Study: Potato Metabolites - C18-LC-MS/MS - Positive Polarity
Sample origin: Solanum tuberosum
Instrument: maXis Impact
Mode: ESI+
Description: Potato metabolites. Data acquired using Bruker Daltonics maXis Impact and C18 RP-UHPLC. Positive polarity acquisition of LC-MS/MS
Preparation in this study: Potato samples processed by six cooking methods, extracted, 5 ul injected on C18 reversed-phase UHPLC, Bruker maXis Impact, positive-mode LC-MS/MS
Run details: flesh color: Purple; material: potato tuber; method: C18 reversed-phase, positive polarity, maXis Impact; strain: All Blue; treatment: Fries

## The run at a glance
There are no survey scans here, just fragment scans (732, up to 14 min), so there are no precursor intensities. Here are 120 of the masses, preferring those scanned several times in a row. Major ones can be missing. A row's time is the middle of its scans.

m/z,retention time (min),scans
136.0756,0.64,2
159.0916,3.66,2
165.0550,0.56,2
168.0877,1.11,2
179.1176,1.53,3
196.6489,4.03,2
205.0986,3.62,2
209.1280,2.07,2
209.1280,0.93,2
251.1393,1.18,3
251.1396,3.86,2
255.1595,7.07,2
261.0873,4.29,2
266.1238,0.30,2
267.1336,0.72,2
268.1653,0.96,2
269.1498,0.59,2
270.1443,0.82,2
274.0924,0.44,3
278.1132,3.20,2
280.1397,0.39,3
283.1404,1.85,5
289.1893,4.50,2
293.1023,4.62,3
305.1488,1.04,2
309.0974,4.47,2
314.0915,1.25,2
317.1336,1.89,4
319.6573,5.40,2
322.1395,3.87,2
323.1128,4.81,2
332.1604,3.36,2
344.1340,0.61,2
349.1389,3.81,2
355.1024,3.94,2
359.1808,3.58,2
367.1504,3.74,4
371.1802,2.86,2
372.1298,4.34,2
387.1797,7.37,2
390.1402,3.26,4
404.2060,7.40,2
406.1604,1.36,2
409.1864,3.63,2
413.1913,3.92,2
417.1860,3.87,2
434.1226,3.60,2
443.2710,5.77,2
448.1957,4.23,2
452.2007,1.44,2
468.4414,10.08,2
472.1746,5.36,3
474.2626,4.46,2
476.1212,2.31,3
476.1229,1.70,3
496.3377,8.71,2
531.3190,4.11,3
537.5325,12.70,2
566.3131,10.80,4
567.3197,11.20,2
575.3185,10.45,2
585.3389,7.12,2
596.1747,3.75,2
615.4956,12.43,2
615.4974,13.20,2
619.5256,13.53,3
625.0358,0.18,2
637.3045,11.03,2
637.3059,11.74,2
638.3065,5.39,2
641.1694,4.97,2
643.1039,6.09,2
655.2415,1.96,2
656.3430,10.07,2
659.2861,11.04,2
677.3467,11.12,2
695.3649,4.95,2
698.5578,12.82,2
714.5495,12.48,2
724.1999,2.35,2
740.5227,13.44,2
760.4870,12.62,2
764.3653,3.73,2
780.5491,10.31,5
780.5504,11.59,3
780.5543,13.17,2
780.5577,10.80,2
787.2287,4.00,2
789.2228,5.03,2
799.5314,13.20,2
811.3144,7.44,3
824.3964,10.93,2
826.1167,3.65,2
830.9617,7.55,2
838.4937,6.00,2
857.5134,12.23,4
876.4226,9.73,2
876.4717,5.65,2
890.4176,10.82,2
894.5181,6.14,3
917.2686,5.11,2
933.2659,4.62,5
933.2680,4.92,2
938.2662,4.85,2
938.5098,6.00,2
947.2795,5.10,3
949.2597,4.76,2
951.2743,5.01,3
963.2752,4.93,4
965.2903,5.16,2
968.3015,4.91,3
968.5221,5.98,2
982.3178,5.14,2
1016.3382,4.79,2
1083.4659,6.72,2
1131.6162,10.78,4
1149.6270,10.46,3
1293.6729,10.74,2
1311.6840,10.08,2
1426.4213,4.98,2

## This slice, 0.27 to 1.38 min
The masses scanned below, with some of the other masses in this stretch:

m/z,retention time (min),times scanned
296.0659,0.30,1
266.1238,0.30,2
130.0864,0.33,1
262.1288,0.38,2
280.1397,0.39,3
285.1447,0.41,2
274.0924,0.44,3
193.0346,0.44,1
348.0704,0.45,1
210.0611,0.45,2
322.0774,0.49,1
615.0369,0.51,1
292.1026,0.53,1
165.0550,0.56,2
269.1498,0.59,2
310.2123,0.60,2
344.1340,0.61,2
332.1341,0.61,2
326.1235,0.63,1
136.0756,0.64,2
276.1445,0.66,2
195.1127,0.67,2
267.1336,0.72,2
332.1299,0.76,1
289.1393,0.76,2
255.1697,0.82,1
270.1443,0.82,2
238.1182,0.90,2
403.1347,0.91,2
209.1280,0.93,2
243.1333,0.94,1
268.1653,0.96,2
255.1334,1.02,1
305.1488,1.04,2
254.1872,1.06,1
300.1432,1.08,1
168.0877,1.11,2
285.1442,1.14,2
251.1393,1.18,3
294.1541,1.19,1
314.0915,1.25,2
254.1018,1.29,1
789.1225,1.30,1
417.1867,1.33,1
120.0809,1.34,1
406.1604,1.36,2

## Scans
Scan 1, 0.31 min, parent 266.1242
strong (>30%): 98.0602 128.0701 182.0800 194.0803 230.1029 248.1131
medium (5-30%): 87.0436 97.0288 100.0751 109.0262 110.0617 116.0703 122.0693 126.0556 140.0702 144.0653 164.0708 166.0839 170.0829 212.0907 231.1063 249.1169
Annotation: Likely formula C10H19NO7 ([M+H]+, ion C10H20NO7+). Confidence 0.73.
Peak assignments: 248.1131 C10H18NO6+; 230.1029 C10H16NO5+; 212.0907 C10H14NO4+; 194.0803 C10H12NO3+; 182.0800 C9H12NO3+; 164.0708 C9H10NO2+; 144.0653 C6H10NO3+; 140.0702 C7H10NO2+; 128.0701 C6H10NO2+; 126.0556 C6H8NO2+; 116.0703 C5H10NO2+; 100.0751 C5H10NO+; 98.0602 C5H8NO+; 97.0288 C5H5O2+; 87.0436 C4H7O2+

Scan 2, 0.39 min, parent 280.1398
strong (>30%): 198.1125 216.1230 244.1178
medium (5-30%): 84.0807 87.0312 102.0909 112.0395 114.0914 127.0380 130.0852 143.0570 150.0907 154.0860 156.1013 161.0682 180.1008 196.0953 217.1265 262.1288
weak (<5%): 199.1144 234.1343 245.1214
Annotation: Likely formula C11H21NO7 ([M+H]+, ion C11H22NO7+). Confidence 0.99. Class: Carboxylic acids and derivatives.
Possible structures for C11H21NO7 [M+H]+ (probability): CC(C)C(NCC(=O)C(O)C(O)C(O)CO)C(=O)O, p=22%; N-(1-Deoxy-1-fructosyl)valine, CC(C)C(NCC1(O)OC(CO)C(O)C1O)C(=O)O, p=20%; N-(1-deoxy-fructopyranos-1-yl)-valine betaine, CC(C)C(NCC1(O)OCC(O)C(O)C1O)C(=O)O, p=19%; CC(C)C(NC(C=O)C(O)C(O)C(O)CO)C(=O)O, p=8%; none of these, p=31%
Peak assignments: 262.1288 C11H20NO6+; 244.1178 C11H18NO5+; 234.1343 C10H20NO5+; 216.1230 C10H18NO4+; 198.1125 C10H16NO3+; 196.0953 C10H14NO3+; 180.1008 C10H14NO2+; 156.1013 C8H14NO2+; 154.0860 C8H12NO2+; 150.0907 C9H12NO+; 130.0852 C6H12NO2+; 127.0380 C6H7O3+; 114.0914 C6H12NO+; 112.0395 C5H6NO2+; 102.0909 C5H12NO+; 84.0807 C5H10N+

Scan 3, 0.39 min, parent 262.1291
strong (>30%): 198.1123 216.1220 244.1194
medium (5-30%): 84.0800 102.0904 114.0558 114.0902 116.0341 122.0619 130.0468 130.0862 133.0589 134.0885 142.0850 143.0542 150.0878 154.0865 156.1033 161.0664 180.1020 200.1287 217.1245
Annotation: Appears at about the same time as scan 2, and together they fit one molecule, C11H21NO7, as [M+H]+ there and [M+H-H2O]+ here. That would make the ion C11H20NO6+.
Possible structures for C11H21NO7 [M+H-H2O]+ (probability): CC(C)C(NCC(=O)C(O)C(O)C(O)CO)C(=O)O, p=14%; N-(1-deoxy-fructopyranos-1-yl)-valine betaine, CC(C)C(NCC1(O)OCC(O)C(O)C1O)C(=O)O, p=8%; N-(1-Deoxy-1-fructosyl)valine, CC(C)C(NCC1(O)OC(CO)C(O)C1O)C(=O)O, p=7%; none of these, p=71%
Peak assignments: 244.1194 C11H18NO5+; 216.1220 C10H18NO4+; 200.1287 C10H18NO3+; 198.1123 C10H16NO3+; 180.1020 C10H14NO2+; 156.1033 C8H14NO2+; 154.0865 C8H12NO2+; 142.0850 C7H12NO2+; 130.0862 C6H12NO2+; 116.0341 C4H6NO3+; 114.0902 C6H12NO+; 114.0558 C5H8NO2+; 102.0904 C5H12NO+; 84.0800 C5H10N+

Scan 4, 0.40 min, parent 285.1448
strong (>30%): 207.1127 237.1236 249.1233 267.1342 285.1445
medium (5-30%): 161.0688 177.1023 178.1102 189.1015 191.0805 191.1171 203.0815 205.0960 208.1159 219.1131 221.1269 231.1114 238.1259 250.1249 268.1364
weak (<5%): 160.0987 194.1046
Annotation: Likely formula C13H20N2O5 ([M+H]+, ion C13H21N2O5+). Confidence 0.98.
Peak assignments: 285.1445 C13H21N2O5+ (precursor); 267.1342 C13H19N2O4+; 249.1233 C13H17N2O3+; 237.1236 C12H17N2O3+; 231.1114 C13H15N2O2+; 221.1269 C12H17N2O2+; 219.1131 C12H15N2O2+; 207.1127 C11H15N2O2+; 205.0960 C11H13N2O2+; 203.0815 C11H11N2O2+; 191.1171 C11H15N2O+; 191.0805 C10H11N2O2+; 189.1015 C11H13N2O+; 177.1023 C10H13N2O+

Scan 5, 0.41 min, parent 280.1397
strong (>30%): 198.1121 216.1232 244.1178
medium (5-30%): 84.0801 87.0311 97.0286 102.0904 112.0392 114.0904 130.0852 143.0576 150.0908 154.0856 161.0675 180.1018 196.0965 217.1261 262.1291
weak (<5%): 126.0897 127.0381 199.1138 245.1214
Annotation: Likely formula C11H21NO7 ([M+H]+, ion C11H22NO7+). Confidence 0.99.
Possible structures for C11H21NO7 [M+H]+ (probability): CC(C)C(NCC(=O)C(O)C(O)C(O)CO)C(=O)O, p=22%; N-(1-Deoxy-1-fructosyl)valine, CC(C)C(NCC1(O)OC(CO)C(O)C1O)C(=O)O, p=20%; N-(1-deoxy-fructopyranos-1-yl)-valine betaine, CC(C)C(NCC1(O)OCC(O)C(O)C1O)C(=O)O, p=19%; CC(C)C(NC(C=O)C(O)C(O)C(O)CO)C(=O)O, p=8%; none of these, p=31%
Peak assignments: 262.1291 C11H20NO6+; 244.1178 C11H18NO5+; 216.1232 C10H18NO4+; 198.1121 C10H16NO3+; 196.0965 C10H14NO3+; 180.1018 C10H14NO2+; 154.0856 C8H12NO2+; 150.0908 C9H12NO+; 130.0852 C6H12NO2+; 127.0381 C6H7O3+; 126.0897 C7H12NO+; 114.0904 C6H12NO+; 112.0392 C5H6NO2+; 102.0904 C5H12NO+; 97.0286 C5H5O2+; 84.0801 C5H10N+

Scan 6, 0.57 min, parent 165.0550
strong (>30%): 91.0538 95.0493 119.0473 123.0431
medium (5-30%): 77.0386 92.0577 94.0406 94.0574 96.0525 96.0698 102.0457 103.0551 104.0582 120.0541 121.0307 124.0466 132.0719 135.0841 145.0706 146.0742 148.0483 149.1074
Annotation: The ion is C9H9O3+. Confidence 1.00.
Peak assignments: 123.0431 C7H7O2+; 119.0473 C8H7O+; 103.0551 C8H7+; 95.0493 C6H7O+; 91.0538 C7H7+; 77.0386 C6H5+

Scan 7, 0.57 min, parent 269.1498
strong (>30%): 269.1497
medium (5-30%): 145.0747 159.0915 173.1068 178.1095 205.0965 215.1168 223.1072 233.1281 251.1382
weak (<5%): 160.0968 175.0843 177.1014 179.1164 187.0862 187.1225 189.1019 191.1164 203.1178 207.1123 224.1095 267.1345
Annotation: Likely formula C13H20N2O4 ([M+H]+, ion C13H21N2O4+). Confidence 0.87.
Peak assignments: 269.1497 C13H21N2O4+ (precursor); 251.1382 C13H19N2O3+; 233.1281 C13H17N2O2+; 223.1072 C11H15N2O3+; 215.1168 C13H15N2O+; 207.1123 C11H15N2O2+; 205.0965 C11H13N2O2+; 203.1178 C12H15N2O+; 191.1164 C11H15N2O+; 189.1019 C11H13N2O+; 187.1225 C12H15N2+; 187.0862 C11H11N2O+; 179.1164 C10H15N2O+; 177.1014 C10H13N2O+; 173.1068 C11H13N2+; 159.0915 C10H11N2+; 145.0747 C9H9N2+

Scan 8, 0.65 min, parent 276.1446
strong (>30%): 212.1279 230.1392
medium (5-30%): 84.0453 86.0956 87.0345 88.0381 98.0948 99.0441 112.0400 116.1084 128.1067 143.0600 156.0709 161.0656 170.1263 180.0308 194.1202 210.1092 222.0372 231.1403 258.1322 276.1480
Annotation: The ion is C12H22NO6+. Confidence 1.00.
Possible structures for C12H23NO7 [M+H-H2O]+ (probability): CC(C)CC(NCC(=O)C(O)C(O)C(O)CO)C(=O)O, p=17%; CC(C)CC(NC(C=O)C(O)C(O)C(O)CO)C(=O)O, p=16%; none of these, p=67%
Peak assignments: 258.1322 C12H20NO5+; 230.1392 C11H20NO4+; 212.1279 C11H18NO3+; 128.1067 C7H14NO+; 116.1084 C6H14NO+; 112.0400 C5H6NO2+; 99.0441 C5H7O2+; 98.0948 C6H12N+; 88.0381 C3H6NO2+; 86.0956 C5H12N+; 84.0453 C4H6NO+

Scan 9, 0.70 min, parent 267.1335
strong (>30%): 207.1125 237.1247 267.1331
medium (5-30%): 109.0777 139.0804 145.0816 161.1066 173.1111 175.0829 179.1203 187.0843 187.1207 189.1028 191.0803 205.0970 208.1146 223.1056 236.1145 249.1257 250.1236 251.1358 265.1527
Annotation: Likely formula C13H18N2O4 ([M+H]+, ion C13H19N2O4+). Confidence 0.75.
Peak assignments: 267.1331 C13H19N2O4+ (precursor); 237.1247 C12H17N2O3+; 223.1056 C11H15N2O3+; 207.1125 C11H15N2O2+; 205.0970 C11H13N2O2+; 191.0803 C10H11N2O2+; 189.1028 C11H13N2O+; 161.1066 C10H13N2+

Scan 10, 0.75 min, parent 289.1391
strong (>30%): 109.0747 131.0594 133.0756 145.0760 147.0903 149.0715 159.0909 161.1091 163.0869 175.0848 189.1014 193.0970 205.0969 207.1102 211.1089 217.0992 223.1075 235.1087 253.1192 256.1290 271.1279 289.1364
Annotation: Likely formula C12H20N2O6 ([M+H]+, ion C12H21N2O6+). Confidence 0.95. Class: Diazines.
Possible structures for C12H20N2O6 [M+H]+ (probability): 4-[6-(2,3,4-trihydroxybutyl)pyrazin-2-yl]butane-1,2,3-triol, OCC(O)C(O)Cc1cncc(CC(O)C(O)CO)n1, p=9%; 4-[5-(2,3,4-trihydroxybutyl)pyrazin-2-yl]butane-1,2,3-triol, OCC(O)C(O)Cc1cnc(CC(O)C(O)CO)cn1 (in silico), p=6%; none of these, p=85%
Peak assignments: 289.1364 C12H21N2O6+ (precursor); 271.1279 C12H19N2O5+; 253.1192 C12H17N2O4+; 235.1087 C12H15N2O3+; 223.1075 C11H15N2O3+; 211.1089 C10H15N2O3+; 205.0969 C11H13N2O2+; 193.0970 C10H13N2O2+; 189.1014 C11H13N2O+; 175.0848 C10H11N2O+; 163.0869 C9H11N2O+; 159.0909 C10H11N2+; 149.0715 C8H9N2O+; 147.0903 C9H11N2+; 145.0760 C9H9N2+; 133.0756 C8H9N2+; 131.0594 C8H7N2+; 109.0747 C6H9N2+

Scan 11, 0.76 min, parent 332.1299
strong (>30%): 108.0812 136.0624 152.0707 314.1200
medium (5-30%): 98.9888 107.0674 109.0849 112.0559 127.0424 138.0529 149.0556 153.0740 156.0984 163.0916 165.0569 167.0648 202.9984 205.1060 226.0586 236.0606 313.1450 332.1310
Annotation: Precursor loses H2O to 314.1200, C6H8O6 to 156.0984. By mass alone: 108.0812 C7H10N+. No formula scored well. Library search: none.

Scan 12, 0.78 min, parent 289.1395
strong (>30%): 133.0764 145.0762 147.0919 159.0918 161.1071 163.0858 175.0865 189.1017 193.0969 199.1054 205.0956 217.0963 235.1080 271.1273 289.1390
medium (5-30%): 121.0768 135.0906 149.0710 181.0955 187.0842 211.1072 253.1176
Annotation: Likely formula C12H20N2O6 ([M+H]+, ion C12H21N2O6+). Confidence 1.00. Class: Diazines.
Possible structures for C12H20N2O6 [M+H]+ (probability): 4-[6-(2,3,4-trihydroxybutyl)pyrazin-2-yl]butane-1,2,3-triol, OCC(O)C(O)Cc1cncc(CC(O)C(O)CO)n1, p=9%; 4-[5-(2,3,4-trihydroxybutyl)pyrazin-2-yl]butane-1,2,3-triol, OCC(O)C(O)Cc1cnc(CC(O)C(O)CO)cn1 (in silico), p=6%; none of these, p=85%
Peak assignments: 289.1390 C12H21N2O6+ (precursor); 271.1273 C12H19N2O5+; 253.1176 C12H17N2O4+; 235.1080 C12H15N2O3+; 217.0963 C12H13N2O2+; 211.1072 C10H15N2O3+; 205.0956 C11H13N2O2+; 199.1054 C9H15N2O3+; 193.0969 C10H13N2O2+; 189.1017 C11H13N2O+; 181.0955 C9H13N2O2+; 175.0865 C10H11N2O+; 163.0858 C9H11N2O+; 161.1071 C10H13N2+; 159.0918 C10H11N2+; 149.0710 C8H9N2O+; 147.0919 C9H11N2+; 145.0762 C9H9N2+; 135.0906 C8H11N2+; 133.0764 C8H9N2+; 121.0768 C7H9N2+

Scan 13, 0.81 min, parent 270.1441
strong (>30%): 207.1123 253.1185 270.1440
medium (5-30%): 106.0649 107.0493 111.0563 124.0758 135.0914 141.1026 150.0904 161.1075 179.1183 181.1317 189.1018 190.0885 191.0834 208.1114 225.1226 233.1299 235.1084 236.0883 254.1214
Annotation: Best formula C12H19N3O4 as [M+H]+; not identified further.
Peak assignments: 270.1440 C12H20N3O4+ (precursor); 253.1185 C12H17N2O4+; 235.1084 C12H15N2O3+; 225.1226 C11H17N2O3+; 207.1123 C11H15N2O2+; 189.1018 C11H13N2O+; 181.1317 C10H17N2O+; 179.1183 C10H15N2O+; 161.1075 C10H13N2+; 150.0904 C9H12NO+; 141.1026 C7H13N2O+; 135.0914 C8H11N2+; 124.0758 C7H10NO+; 111.0563 C5H7N2O+; 107.0493 C7H7O+; 106.0649 C7H8N+

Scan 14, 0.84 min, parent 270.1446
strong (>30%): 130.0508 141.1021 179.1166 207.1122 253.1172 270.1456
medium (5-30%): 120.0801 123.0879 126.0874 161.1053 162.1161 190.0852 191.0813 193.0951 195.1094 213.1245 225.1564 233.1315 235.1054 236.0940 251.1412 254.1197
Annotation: Ion formula probably C12H20N3O4+. This ion alone may not settle the call. Confidence 0.62.
Peak assignments: 270.1456 C12H20N3O4+ (precursor); 253.1172 C12H17N2O4+; 235.1054 C12H15N2O3+; 213.1245 C10H17N2O3+; 207.1122 C11H15N2O2+; 193.0951 C10H13N2O2+; 191.0813 C10H11N2O2+; 190.0852 C11H12NO2+; 179.1166 C10H15N2O+; 141.1021 C7H13N2O+; 130.0508 C5H8NO3+; 120.0801 C8H10N+

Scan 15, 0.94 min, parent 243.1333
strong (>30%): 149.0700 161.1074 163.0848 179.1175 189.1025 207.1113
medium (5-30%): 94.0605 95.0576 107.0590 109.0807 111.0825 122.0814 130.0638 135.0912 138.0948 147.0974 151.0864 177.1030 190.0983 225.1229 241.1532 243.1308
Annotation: Ion formula probably C11H19N2O4+. Confidence 0.61.
Peak assignments: 243.1308 C11H19N2O4+ (precursor); 225.1229 C11H17N2O3+; 207.1113 C11H15N2O2+; 189.1025 C11H13N2O+; 179.1175 C10H15N2O+; 177.1030 C10H13N2O+; 163.0848 C9H11N2O+; 161.1074 C10H13N2+; 151.0864 C8H11N2O+; 149.0700 C8H9N2O+; 135.0912 C8H11N2+; 130.0638 C9H8N+; 122.0814 C4H12NO3+; 107.0590 C6H7N2+

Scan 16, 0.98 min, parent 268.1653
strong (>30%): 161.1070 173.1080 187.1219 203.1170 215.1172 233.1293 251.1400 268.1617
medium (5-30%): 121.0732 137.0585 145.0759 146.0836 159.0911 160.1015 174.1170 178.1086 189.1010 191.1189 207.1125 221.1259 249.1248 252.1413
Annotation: Ion formula probably C13H22N3O3+. Confidence 0.65.
Peak assignments: 251.1400 C13H19N2O3+; 233.1293 C13H17N2O2+; 221.1259 C12H17N2O2+; 215.1172 C13H15N2O+; 207.1125 C11H15N2O2+; 203.1170 C12H15N2O+; 191.1189 C11H15N2O+; 189.1010 C11H13N2O+; 187.1219 C12H15N2+; 173.1080 C11H13N2+; 161.1070 C10H13N2+; 159.0911 C10H11N2+; 145.0759 C9H9N2+; 137.0585 C8H9O2+

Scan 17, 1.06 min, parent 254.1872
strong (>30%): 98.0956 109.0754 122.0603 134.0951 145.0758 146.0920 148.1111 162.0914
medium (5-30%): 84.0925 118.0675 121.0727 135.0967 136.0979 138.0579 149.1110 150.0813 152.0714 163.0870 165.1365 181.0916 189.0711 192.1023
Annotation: By mass alone: 98.0956 C6H12N+. Tentative formulas, best first: C13H24N3O2+ 0.19. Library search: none.

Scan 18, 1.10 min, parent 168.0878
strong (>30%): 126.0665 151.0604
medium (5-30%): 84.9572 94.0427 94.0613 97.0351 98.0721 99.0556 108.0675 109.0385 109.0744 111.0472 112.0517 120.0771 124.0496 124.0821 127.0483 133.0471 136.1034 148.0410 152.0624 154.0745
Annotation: Likely formula C6H9N5O ([M+H]+, ion C6H10N5O+). Confidence 0.94.
Peak assignments: 151.0604 C6H7N4O+; 126.0665 C5H8N3O+; 124.0496 C5H6N3O+; 112.0517 C4H6N3O+; 109.0385 C5H5N2O+; 99.0556 C4H7N2O+; 98.0721 C4H8N3+

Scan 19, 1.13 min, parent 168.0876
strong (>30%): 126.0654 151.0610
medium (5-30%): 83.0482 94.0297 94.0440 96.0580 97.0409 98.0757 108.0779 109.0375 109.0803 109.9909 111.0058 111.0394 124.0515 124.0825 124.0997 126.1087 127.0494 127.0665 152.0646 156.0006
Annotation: Likely formula C6H9N5O ([M+H]+, ion C6H10N5O+). Confidence 0.96. Class: Diazines.
Peak assignments: 151.0610 C6H7N4O+; 126.0654 C5H8N3O+; 124.0515 C5H6N3O+; 97.0409 C4H5N2O+

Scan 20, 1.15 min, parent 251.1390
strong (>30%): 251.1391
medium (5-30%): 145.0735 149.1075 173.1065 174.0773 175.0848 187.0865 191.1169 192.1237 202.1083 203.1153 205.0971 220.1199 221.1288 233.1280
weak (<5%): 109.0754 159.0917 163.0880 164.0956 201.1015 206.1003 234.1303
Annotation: Likely formula C13H18N2O3 ([M+H]+, ion C13H19N2O3+). Confidence 0.83.
Peak assignments: 251.1391 C13H19N2O3+ (precursor); 233.1280 C13H17N2O2+; 221.1288 C12H17N2O2+; 205.0971 C11H13N2O2+; 201.1015 C12H13N2O+; 191.1169 C11H15N2O+; 187.0865 C11H11N2O+; 175.0848 C10H11N2O+; 173.1065 C11H13N2+; 163.0880 C9H11N2O+; 159.0917 C10H11N2+; 149.1075 C9H13N2+; 109.0754 C6H9N2+

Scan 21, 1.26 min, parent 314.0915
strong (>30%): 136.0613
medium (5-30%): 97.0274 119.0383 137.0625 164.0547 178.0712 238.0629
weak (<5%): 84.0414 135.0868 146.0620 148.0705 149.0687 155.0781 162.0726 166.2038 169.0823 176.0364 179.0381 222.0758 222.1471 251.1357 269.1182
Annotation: Level 3: C11H15N5O4S | [M+H]+ | 5'-Deoxy-5'-(methylsulfinyl)adenosine or isomer | CS(=O)CC1OC(n2cnc3c(N)ncnc32)C(O)C1O.
Peak assignments: 178.0712 C7H8N5O+; 164.0547 C6H6N5O+; 97.0274 C5H5O2+

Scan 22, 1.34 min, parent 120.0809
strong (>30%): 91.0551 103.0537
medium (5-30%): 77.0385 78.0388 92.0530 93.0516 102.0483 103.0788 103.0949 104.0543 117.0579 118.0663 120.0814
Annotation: The ion is C8H10N+. Confidence 1.00.
Peak assignments: 120.0814 C8H10N+ (precursor); 103.0537 C8H7+; 91.0551 C7H7+; 77.0385 C6H5+

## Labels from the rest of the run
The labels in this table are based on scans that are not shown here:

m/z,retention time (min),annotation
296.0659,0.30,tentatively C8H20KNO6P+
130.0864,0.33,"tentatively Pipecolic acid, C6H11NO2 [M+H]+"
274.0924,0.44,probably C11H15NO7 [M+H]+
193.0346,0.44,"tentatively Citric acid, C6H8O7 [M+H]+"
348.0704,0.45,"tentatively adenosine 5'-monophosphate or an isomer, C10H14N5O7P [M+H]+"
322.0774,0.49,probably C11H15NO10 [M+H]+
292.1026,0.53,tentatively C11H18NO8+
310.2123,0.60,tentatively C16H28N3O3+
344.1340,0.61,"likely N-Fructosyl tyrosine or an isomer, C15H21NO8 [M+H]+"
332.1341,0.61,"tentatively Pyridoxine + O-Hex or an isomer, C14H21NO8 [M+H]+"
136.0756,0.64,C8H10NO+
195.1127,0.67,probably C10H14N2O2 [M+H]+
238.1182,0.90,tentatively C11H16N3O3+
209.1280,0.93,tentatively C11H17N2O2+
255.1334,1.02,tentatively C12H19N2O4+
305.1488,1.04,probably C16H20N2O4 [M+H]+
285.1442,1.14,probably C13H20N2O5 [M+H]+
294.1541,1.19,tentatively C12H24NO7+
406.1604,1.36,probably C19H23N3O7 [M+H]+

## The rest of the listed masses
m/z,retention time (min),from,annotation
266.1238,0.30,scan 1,probably C10H19NO7 [M+H]+
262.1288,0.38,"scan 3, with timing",probably [M+H-H2O]+ of the molecule that gives 280.1397 (C11H21NO7)
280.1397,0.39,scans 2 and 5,probably C11H21NO7 [M+H]+
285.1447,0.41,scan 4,probably C13H20N2O5 [M+H]+
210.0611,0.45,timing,probably [M+NH4]+ of the molecule that gives 193.0346 (tentatively Citric acid)
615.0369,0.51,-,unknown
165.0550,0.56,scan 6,C9H9O3+
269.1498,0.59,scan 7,probably C13H20N2O4 [M+H]+
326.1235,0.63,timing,probably [M+H-H2O]+ of the molecule that gives 344.1340 (likely N-Fructosyl tyrosine or an isomer)
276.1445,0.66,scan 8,C12H22NO6+
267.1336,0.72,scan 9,probably C13H18N2O4 [M+H]+
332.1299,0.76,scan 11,unknown
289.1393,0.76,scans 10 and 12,probably C12H20N2O6 [M+H]+
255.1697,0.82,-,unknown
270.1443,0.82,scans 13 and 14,probably C12H19N3O4 [M+H]+
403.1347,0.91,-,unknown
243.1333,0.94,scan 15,tentatively C11H19N2O4+
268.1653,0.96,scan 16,tentatively C13H22N3O3+
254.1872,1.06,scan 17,unknown
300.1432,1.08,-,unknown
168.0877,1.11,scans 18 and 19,probably C6H9N5O [M+H]+
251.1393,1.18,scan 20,probably C13H18N2O3 [M+H]+
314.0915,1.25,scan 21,"tentatively 5'-Deoxy-5'-(methylsulfinyl)adenosine or an isomer, C11H15N5O4S [M+H]+"
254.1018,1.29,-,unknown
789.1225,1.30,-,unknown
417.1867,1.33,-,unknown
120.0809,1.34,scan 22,C8H10N+

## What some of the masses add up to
- At 0.39 min, 2 masses probably come from one molecule, C11H21NO7: 280.1397 [M+H]+ and 262.1288 [M+H-H2O]+.
- At 0.44 min, 2 masses probably come from one molecule, tentatively Citric acid (C6H8O7): 193.0346 [M+H]+ and 210.0611 [M+NH4]+.
- At 0.61 min, 2 masses probably come from one molecule, likely N-Fructosyl tyrosine or an isomer (C15H21NO8): 344.1340 [M+H]+ and 326.1235 [M+H-H2O]+.